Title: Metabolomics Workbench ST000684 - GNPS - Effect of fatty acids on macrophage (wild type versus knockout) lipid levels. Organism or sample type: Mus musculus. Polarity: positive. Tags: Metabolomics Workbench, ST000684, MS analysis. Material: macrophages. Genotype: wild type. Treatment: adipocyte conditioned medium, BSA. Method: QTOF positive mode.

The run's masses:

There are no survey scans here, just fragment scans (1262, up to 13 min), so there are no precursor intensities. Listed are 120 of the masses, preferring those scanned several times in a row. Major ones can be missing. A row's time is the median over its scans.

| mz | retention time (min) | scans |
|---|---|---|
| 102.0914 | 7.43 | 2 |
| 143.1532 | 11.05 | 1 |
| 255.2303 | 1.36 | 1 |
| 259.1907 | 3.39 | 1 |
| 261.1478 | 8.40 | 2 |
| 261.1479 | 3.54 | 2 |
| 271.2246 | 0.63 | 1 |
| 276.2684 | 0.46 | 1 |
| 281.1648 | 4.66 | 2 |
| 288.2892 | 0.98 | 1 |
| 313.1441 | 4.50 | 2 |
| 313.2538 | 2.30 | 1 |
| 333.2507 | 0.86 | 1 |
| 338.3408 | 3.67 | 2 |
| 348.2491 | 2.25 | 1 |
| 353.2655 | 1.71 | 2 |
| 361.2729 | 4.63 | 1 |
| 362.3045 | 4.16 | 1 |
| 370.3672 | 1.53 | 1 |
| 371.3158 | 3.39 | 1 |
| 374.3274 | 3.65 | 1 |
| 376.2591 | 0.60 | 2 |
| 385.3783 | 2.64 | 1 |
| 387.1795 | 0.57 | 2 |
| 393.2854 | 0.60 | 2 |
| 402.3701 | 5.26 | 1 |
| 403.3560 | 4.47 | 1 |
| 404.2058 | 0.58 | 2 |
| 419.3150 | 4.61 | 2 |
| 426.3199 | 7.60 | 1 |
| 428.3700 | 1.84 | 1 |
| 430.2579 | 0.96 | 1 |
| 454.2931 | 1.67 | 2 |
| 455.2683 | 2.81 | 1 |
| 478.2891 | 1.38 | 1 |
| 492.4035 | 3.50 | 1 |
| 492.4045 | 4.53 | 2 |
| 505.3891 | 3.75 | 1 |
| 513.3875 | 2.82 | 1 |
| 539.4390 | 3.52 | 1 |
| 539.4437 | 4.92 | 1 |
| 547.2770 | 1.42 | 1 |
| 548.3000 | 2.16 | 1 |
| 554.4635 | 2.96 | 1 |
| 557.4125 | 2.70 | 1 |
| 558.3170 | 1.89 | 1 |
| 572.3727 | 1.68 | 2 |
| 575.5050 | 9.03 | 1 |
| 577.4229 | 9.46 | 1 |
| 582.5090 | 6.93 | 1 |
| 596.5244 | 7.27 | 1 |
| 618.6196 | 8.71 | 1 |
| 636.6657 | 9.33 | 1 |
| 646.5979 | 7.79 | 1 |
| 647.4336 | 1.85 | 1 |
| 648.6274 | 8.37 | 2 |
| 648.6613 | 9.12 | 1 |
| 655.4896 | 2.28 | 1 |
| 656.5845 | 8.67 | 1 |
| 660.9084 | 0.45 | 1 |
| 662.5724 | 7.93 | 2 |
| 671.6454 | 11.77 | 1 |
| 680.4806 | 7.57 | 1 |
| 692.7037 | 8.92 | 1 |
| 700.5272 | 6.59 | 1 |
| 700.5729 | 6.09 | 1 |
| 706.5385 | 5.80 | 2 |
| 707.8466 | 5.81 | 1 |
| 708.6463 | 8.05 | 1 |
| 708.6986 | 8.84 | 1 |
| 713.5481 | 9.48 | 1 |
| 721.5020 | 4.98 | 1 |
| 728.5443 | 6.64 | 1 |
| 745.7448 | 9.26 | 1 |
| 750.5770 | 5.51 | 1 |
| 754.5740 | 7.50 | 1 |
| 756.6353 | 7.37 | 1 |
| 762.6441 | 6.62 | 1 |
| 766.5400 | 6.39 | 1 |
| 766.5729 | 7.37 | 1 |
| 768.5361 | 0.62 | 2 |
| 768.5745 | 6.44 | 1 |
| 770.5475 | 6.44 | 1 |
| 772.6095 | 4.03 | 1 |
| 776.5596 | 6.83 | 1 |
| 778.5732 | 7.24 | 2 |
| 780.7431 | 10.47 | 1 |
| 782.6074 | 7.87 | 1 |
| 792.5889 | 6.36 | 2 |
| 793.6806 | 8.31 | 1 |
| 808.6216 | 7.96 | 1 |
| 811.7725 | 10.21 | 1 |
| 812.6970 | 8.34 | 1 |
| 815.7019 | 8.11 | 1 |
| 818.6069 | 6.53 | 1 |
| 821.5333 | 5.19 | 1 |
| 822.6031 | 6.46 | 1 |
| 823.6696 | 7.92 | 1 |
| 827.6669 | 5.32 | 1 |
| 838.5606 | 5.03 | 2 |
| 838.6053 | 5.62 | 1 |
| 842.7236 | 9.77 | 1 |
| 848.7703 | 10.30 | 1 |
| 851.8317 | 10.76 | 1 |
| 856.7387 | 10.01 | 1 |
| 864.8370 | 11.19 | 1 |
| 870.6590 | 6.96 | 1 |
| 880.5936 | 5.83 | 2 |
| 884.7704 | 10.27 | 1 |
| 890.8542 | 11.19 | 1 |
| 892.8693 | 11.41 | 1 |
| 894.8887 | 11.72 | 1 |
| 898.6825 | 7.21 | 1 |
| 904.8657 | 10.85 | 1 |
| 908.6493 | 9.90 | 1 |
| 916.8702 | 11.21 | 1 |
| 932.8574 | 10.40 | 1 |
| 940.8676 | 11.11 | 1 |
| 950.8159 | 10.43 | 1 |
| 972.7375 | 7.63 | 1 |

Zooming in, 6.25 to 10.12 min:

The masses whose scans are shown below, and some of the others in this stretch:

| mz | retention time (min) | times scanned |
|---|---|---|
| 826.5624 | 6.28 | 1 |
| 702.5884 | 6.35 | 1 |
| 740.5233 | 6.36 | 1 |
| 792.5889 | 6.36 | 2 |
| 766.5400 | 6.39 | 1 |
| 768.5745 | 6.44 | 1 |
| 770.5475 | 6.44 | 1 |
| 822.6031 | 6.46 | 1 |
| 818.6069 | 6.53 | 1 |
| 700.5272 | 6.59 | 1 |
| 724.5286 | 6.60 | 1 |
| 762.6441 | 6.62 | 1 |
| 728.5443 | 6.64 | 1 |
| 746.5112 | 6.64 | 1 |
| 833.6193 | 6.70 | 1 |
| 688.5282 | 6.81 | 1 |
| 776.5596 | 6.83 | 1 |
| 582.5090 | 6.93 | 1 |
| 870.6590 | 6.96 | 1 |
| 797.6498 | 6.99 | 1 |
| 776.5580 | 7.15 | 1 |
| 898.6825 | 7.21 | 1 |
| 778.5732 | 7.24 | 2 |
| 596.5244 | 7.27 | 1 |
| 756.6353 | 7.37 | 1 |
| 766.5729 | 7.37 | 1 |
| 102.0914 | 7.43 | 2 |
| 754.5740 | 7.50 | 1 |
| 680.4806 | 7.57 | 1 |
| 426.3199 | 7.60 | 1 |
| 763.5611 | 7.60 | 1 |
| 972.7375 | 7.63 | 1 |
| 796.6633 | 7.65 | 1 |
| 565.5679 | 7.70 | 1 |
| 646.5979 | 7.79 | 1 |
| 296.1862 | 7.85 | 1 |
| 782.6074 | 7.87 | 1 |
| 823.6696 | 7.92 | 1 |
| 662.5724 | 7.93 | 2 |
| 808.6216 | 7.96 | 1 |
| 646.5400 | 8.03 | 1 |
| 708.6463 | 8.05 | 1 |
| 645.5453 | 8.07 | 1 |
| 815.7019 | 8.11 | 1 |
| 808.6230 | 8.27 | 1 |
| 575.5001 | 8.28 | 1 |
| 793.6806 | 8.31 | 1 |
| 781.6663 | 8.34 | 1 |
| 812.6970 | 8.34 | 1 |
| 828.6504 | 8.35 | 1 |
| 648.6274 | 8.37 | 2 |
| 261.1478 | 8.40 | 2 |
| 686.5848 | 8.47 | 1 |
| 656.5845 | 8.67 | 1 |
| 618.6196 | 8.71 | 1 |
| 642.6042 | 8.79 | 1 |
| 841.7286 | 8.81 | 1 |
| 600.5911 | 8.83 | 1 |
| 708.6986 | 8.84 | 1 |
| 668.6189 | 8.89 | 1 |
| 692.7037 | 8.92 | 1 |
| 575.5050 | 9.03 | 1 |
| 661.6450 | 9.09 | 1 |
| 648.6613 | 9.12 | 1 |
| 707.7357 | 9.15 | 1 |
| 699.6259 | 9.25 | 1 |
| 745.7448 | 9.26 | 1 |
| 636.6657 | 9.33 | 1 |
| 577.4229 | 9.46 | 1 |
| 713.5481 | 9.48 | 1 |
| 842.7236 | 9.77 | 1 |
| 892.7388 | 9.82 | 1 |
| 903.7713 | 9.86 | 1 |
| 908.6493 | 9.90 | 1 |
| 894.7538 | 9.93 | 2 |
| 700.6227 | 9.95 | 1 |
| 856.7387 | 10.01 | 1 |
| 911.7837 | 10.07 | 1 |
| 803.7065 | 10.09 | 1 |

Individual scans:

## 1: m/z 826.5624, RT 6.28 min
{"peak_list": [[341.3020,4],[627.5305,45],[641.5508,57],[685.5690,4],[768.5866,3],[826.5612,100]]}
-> [M+H]+ of PS 39:4, C45H80NO10P (rule-based lipid annotation). Sum composition; the individual chains are not resolved.
Fragment ions:
826.5612 = C45H81NO10P+ precursor
685.5690 = C44H78O3P+
641.5508 = C42H73O4+

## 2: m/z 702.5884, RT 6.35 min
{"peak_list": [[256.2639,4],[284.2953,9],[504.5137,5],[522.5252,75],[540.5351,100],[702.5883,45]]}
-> Tentative: HexCer 34:0;O2 (C40H79NO8, [M+H]+). Only the total of carbons and double bonds is known.
Fragment ions:
702.5883 = C40H80NO8+ precursor
540.5351 = C34H70NO3+
522.5252 = C34H68NO2+
504.5137 = C34H66NO+
284.2953 = C18H38NO+
256.2639 = C16H34NO+

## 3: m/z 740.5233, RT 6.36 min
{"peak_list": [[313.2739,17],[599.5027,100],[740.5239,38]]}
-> [M+H]+ of PE 36:4, C41H74NO8P (rule-based lipid annotation).
Fragment ions:
740.5239 = C41H75NO8P+ precursor
599.5027 = C39H67O4+
313.2739 = C19H37O3+

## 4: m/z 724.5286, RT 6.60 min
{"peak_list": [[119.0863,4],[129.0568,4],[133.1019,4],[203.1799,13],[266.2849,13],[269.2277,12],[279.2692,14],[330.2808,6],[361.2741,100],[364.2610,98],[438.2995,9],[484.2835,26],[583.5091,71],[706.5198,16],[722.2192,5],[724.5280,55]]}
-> A weak lead: PE O-36:5, C41H74NO7P, [M+H]+.
Fragment ions:
724.5280 = C41H75NO7P+ precursor
706.5198 = C41H73NO6P+
583.5091 = C39H67O3+
484.2835 = C25H43NO6P+
438.2995 = C21H45NO6P+
364.2610 = C18H39NO4P+
361.2741 = C23H37O3+
279.2692 = C19H35O+
269.2277 = C20H29+
266.2849 = C18H36N+
203.1799 = C15H23+
133.1019 = C10H13+
119.0863 = C9H11+

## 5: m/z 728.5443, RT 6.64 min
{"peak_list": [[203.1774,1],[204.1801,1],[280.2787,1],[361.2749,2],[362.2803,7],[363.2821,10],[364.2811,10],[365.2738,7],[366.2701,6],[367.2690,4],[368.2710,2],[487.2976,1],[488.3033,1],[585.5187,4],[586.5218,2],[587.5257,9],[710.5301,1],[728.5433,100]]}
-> Precursor loses H2O to 710.5301, C2H8NO4P to 587.5257.

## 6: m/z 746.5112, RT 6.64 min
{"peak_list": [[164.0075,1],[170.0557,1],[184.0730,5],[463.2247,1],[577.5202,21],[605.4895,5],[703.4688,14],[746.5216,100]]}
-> Appears at about the same time as scan 4, and the two masses fit one molecule, C41H74NO7P, as [M+H]+ there and [M+Na]+ here. The ion is then C41H74NNaO7P+.
Fragment ions:
703.4688 = C39H69NaO7P+
605.4895 = C39H66NaO3+
577.5202 = C37H69O4+
164.0075 = C2H8NNaO4P+

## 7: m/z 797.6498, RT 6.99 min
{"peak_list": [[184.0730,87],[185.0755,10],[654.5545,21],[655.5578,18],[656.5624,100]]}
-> Ion formula probably C46H90N2O6P+.
Fragment ions:
184.0730 = C5H15NO4P+

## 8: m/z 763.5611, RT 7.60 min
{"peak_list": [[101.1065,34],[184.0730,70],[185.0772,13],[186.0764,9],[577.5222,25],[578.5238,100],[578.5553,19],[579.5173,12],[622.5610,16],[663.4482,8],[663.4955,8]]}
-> Ion formula probably C40H80N2O9P+.
Fragment ions:
578.5238 = C33H73NO4P+
184.0730 = C5H15NO4P+
101.1065 = C5H13N2+

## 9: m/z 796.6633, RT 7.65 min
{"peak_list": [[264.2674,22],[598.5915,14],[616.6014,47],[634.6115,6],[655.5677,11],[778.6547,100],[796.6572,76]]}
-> Precursor loses H2O to 778.6547, C6H12O6 to 616.6014.

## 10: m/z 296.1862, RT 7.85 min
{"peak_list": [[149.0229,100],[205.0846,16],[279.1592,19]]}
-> [M+NH4]+ of C16H22O4; probably Dibutyl phthalate, CCCCOC(=O)c1ccccc1C(=O)OCCCC or a near isomer. Class: Benzene and substituted derivatives.
Fragment ions:
279.1592 = C16H23O4+
149.0229 = C8H5O3+
Ranked candidates for C16H22O4 [M+NH4]+:
Dibutyl phthalate, CCCCOC(=O)c1ccccc1C(=O)OCCCC (0.45)
Diisobutyl phthalate, CC(C)COC(=O)c1ccccc1C(=O)OCC(C)C (0.03)
none of these (0.52)

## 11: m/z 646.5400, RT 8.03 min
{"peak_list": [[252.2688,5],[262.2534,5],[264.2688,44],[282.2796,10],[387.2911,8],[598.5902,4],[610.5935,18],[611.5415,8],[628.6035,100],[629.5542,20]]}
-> Ion formula probably C38H73NNaO5+. This ion alone may not settle the call. Much of the strong signal is not assigned to this ion.

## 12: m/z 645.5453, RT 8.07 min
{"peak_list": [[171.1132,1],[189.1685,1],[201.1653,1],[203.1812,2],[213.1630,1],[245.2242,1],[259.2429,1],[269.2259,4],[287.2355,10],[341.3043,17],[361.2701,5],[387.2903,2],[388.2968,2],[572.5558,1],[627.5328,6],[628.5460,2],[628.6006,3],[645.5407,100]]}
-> Ion formula probably C41H73O5+.
Fragment ions:
645.5407 = C41H73O5+ precursor
627.5328 = C41H71O4+
387.2903 = C25H39O3+
341.3043 = C21H41O3+
287.2355 = C20H31O+
269.2259 = C20H29+
259.2429 = C19H31+
213.1630 = C16H21+

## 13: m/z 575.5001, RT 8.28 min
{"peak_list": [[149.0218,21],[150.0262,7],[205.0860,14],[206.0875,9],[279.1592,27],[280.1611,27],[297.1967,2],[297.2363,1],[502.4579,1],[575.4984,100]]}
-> Ion formula probably C35H68NaO4+. This ion alone may not settle the call.

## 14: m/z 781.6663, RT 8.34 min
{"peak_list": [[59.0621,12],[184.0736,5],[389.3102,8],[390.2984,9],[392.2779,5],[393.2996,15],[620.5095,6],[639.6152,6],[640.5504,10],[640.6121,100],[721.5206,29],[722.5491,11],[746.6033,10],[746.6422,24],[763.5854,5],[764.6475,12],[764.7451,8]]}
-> The ion is C46H89N2O7+. This ion alone may not settle the call.
Fragment ions:
640.5504 = C38H74NO6+
393.2996 = C24H41O4+
392.2779 = C23H38NO4+
390.2984 = C24H40NO3+

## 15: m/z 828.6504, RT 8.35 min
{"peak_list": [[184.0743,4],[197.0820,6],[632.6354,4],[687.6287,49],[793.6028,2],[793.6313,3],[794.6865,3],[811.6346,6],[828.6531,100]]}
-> The ion is best explained as C47H91NO8P+.
Fragment ions:
828.6531 = C47H91NO8P+ precursor
687.6287 = C45H83O4+
632.6354 = C42H82NO2+

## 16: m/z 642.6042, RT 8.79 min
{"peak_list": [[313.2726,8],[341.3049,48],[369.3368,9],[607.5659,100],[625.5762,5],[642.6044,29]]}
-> Lipid: DG 18:0_18:0 (C39H76O5, [M+NH4]+). Branching and the place of the chain on the backbone are not determined.
Fragment ions:
642.6044 = C39H80NO5+ precursor
625.5762 = C39H77O5+
607.5659 = C39H75O4+
369.3368 = C23H45O3+
341.3049 = C21H41O3+
313.2726 = C19H37O3+

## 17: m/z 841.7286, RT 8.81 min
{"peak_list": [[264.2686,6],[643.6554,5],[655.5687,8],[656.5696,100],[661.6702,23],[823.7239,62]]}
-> Ion C54H97O6+, likely [M+H]+ of C54H96O6; structure open.
Fragment ions:
656.5696 = C43H76O4+•
655.5687 = C43H75O4+

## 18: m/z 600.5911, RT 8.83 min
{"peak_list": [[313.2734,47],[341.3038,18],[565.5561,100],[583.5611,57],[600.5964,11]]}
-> Ion formula probably C37H78NO4+. This ion alone may not settle the call.
Fragment ions:
600.5964 = C37H78NO4+ precursor
565.5561 = C37H73O3+
313.2734 = C19H37O3+

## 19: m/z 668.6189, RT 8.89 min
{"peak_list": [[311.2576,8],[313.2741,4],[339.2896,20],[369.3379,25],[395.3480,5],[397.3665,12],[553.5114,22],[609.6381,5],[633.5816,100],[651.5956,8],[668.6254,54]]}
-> Lipid: DG 38:1 (C41H78O5, [M+NH4]+).
Fragment ions:
668.6254 = C41H82NO5+ precursor
633.5816 = C41H77O4+
397.3665 = C25H49O3+
369.3379 = C23H45O3+
339.2896 = C21H39O3+
313.2741 = C19H37O3+
311.2576 = C19H35O3+

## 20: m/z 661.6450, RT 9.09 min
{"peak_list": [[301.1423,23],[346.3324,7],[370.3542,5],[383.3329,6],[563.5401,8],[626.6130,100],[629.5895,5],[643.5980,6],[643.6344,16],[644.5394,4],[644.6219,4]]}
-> Likely inorganic or metal-containing ion.

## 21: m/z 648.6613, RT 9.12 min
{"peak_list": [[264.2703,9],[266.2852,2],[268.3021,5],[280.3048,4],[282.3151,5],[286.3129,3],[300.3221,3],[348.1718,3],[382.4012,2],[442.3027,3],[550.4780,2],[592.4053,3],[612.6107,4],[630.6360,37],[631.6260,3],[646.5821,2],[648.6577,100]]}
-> Ion formula probably C43H86NO2+. A better scan would help confirm this.

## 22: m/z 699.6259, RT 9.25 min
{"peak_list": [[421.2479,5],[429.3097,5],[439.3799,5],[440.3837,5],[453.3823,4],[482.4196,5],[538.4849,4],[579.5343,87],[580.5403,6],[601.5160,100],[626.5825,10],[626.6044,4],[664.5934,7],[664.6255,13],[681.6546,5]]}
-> Candidate ion formulas, none certain: C41H83N2O6+ 0.32.

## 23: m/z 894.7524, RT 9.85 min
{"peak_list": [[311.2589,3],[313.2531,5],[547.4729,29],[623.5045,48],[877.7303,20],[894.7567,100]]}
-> triacylglycerol; TG 54:7; C57H96O6; [M+NH4]+. Only the total of carbons and double bonds is known.
Fragment ions:
894.7567 = C57H100NO6+ precursor
877.7303 = C57H97O6+
623.5045 = C41H67O4+
547.4729 = C35H63O4+
313.2531 = C22H33O+
311.2589 = C19H35O3+

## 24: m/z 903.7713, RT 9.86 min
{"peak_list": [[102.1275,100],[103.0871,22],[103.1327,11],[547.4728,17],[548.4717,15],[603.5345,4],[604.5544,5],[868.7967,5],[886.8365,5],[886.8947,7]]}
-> Fragments with one fitting formula: 103.0871 C4H11N2O+, 102.1275 C6H16N+.

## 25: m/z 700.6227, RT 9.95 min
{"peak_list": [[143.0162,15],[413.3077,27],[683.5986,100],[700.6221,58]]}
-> [M+NH4]+ of C42H82O4S; a weak lead is octadecyl 3-(3-octadecoxy-3-oxopropyl)sulfanylpropanoate, CCCCCCCCCCCCCCCCCCOC(=O)CCSCCC(=O)OCCCCCCCCCCCCCCCCCC or something close to it.
Fragment ions:
700.6221 = C42H86NO4S+ precursor
683.5986 = C42H83O4S+
143.0162 = C6H7O2S+

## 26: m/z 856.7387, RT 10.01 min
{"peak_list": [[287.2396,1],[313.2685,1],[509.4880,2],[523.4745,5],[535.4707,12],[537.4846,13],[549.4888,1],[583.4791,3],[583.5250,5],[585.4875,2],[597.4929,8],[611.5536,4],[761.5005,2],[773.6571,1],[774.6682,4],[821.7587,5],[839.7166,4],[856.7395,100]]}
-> The ion is C54H98NO6+.
Fragment ions:
856.7395 = C54H98NO6+ precursor
839.7166 = C54H95O6+
774.6682 = C49H90O6+•
585.4875 = C38H65O4+
549.4888 = C35H65O4+
537.4846 = C34H65O4+
535.4707 = C34H63O4+

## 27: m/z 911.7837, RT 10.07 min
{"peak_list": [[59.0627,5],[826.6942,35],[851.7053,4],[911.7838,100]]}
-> Ion formula probably C57H103N2O6+. This ion alone may not settle the call.

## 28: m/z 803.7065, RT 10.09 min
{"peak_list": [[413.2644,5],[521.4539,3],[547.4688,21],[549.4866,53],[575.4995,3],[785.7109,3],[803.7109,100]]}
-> Ion formula probably C51H95O6+.
Fragment ions:
803.7109 = C51H95O6+ precursor
549.4866 = C35H65O4+
547.4688 = C35H63O4+
521.4539 = C33H61O4+

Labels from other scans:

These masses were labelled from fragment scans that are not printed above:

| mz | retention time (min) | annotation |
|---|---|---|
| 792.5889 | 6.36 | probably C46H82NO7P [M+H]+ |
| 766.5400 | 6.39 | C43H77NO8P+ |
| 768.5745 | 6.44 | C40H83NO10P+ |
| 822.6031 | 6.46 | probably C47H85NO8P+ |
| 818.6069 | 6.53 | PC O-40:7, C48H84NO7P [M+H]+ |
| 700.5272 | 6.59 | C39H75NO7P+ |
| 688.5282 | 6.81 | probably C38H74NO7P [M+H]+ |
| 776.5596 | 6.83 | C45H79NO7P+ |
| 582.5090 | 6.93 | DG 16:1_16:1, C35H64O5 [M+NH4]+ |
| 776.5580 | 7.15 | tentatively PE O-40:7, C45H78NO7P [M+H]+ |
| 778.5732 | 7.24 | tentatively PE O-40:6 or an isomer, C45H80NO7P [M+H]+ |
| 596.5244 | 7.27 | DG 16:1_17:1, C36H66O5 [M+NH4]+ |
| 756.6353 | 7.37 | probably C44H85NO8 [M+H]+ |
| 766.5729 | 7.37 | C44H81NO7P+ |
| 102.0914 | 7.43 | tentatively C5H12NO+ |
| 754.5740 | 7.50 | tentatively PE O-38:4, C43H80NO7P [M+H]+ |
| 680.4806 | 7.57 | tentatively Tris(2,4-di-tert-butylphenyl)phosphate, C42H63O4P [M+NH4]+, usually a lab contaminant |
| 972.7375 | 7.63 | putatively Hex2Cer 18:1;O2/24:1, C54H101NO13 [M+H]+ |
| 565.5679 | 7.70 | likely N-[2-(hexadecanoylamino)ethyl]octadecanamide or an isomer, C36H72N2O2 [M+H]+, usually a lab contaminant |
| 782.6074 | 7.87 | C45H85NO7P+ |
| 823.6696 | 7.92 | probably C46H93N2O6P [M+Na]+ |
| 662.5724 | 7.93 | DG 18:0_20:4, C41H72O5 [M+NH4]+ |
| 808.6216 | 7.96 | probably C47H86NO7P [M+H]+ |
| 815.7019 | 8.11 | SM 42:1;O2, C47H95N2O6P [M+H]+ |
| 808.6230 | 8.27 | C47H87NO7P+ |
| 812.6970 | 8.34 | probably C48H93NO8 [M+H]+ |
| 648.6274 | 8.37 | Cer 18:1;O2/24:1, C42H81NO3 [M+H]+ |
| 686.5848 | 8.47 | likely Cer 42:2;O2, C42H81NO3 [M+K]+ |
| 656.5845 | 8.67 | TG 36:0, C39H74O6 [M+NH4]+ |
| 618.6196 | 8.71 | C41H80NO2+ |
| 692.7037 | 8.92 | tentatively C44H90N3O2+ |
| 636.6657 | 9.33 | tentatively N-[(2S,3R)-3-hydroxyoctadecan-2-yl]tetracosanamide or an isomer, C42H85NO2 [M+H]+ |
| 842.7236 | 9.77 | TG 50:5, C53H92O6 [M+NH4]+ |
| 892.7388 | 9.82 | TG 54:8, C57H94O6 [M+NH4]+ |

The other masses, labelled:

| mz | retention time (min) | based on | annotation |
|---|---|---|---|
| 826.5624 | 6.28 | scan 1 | PS 39:4, C45H80NO10P [M+H]+ |
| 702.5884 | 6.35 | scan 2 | tentatively HexCer 34:0;O2 or an isomer, C40H79NO8 [M+H]+ |
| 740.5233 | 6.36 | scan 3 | PE 36:4, C41H74NO8P [M+H]+ |
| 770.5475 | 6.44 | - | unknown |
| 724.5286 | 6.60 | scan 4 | tentatively PE O-36:5, C41H74NO7P [M+H]+ |
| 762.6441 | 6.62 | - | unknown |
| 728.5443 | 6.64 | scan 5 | unknown |
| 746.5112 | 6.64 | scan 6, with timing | probably [M+Na]+ of the molecule that gives 724.5286 (tentatively PE O-36:5) |
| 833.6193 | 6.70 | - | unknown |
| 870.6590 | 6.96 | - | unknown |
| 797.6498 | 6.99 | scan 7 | tentatively C46H90N2O6P+ |
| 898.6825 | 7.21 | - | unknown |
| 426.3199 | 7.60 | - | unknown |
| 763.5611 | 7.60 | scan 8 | tentatively C40H80N2O9P+ |
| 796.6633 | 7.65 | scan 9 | unknown |
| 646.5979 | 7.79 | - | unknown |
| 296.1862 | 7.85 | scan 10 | likely Dibutyl phthalate or an isomer, C16H22O4 [M+NH4]+, usually a lab contaminant |
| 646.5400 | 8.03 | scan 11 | tentatively C38H73NNaO5+ (the spectrum may be mixed) |
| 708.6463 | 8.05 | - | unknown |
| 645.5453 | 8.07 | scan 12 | tentatively C41H73O5+ |
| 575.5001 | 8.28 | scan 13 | tentatively C35H68NaO4+ |
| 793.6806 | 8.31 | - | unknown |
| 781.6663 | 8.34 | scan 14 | probably C46H89N2O7+ |
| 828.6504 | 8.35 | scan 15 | C47H91NO8P+ |
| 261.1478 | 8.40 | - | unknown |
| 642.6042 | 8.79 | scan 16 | DG 18:0_18:0, C39H76O5 [M+NH4]+ |
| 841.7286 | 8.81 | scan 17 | probably C54H96O6 [M+H]+ |
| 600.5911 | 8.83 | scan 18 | tentatively C37H78NO4+ |
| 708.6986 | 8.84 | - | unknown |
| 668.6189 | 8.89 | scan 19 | DG 38:1, C41H78O5 [M+NH4]+ |
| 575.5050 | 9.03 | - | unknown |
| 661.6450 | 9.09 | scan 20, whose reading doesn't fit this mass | unknown |
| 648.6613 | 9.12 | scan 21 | tentatively C43H86NO2+ |
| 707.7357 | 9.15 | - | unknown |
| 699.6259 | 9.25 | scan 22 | unknown |
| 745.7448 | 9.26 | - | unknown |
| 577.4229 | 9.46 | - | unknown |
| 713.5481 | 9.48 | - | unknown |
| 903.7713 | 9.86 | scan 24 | unknown |
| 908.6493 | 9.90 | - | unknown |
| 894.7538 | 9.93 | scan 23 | TG 54:7, C57H96O6 [M+NH4]+ |
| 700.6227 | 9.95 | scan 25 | tentatively octadecyl 3-(3-octadecoxy-3-oxopropyl)sulfanylpropanoate or an isomer, C42H82O4S [M+NH4]+, usually a lab contaminant |
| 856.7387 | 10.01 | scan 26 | C54H98NO6+ |
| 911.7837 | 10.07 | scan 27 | tentatively C57H103N2O6+ |
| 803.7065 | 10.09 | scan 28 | tentatively C51H95O6+ |

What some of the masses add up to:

- At 6.60 min, 2 masses probably come from one molecule, tentatively PE O-36:5 (C41H74NO7P): 724.5286 [M+H]+ and 746.5112 [M+Na]+.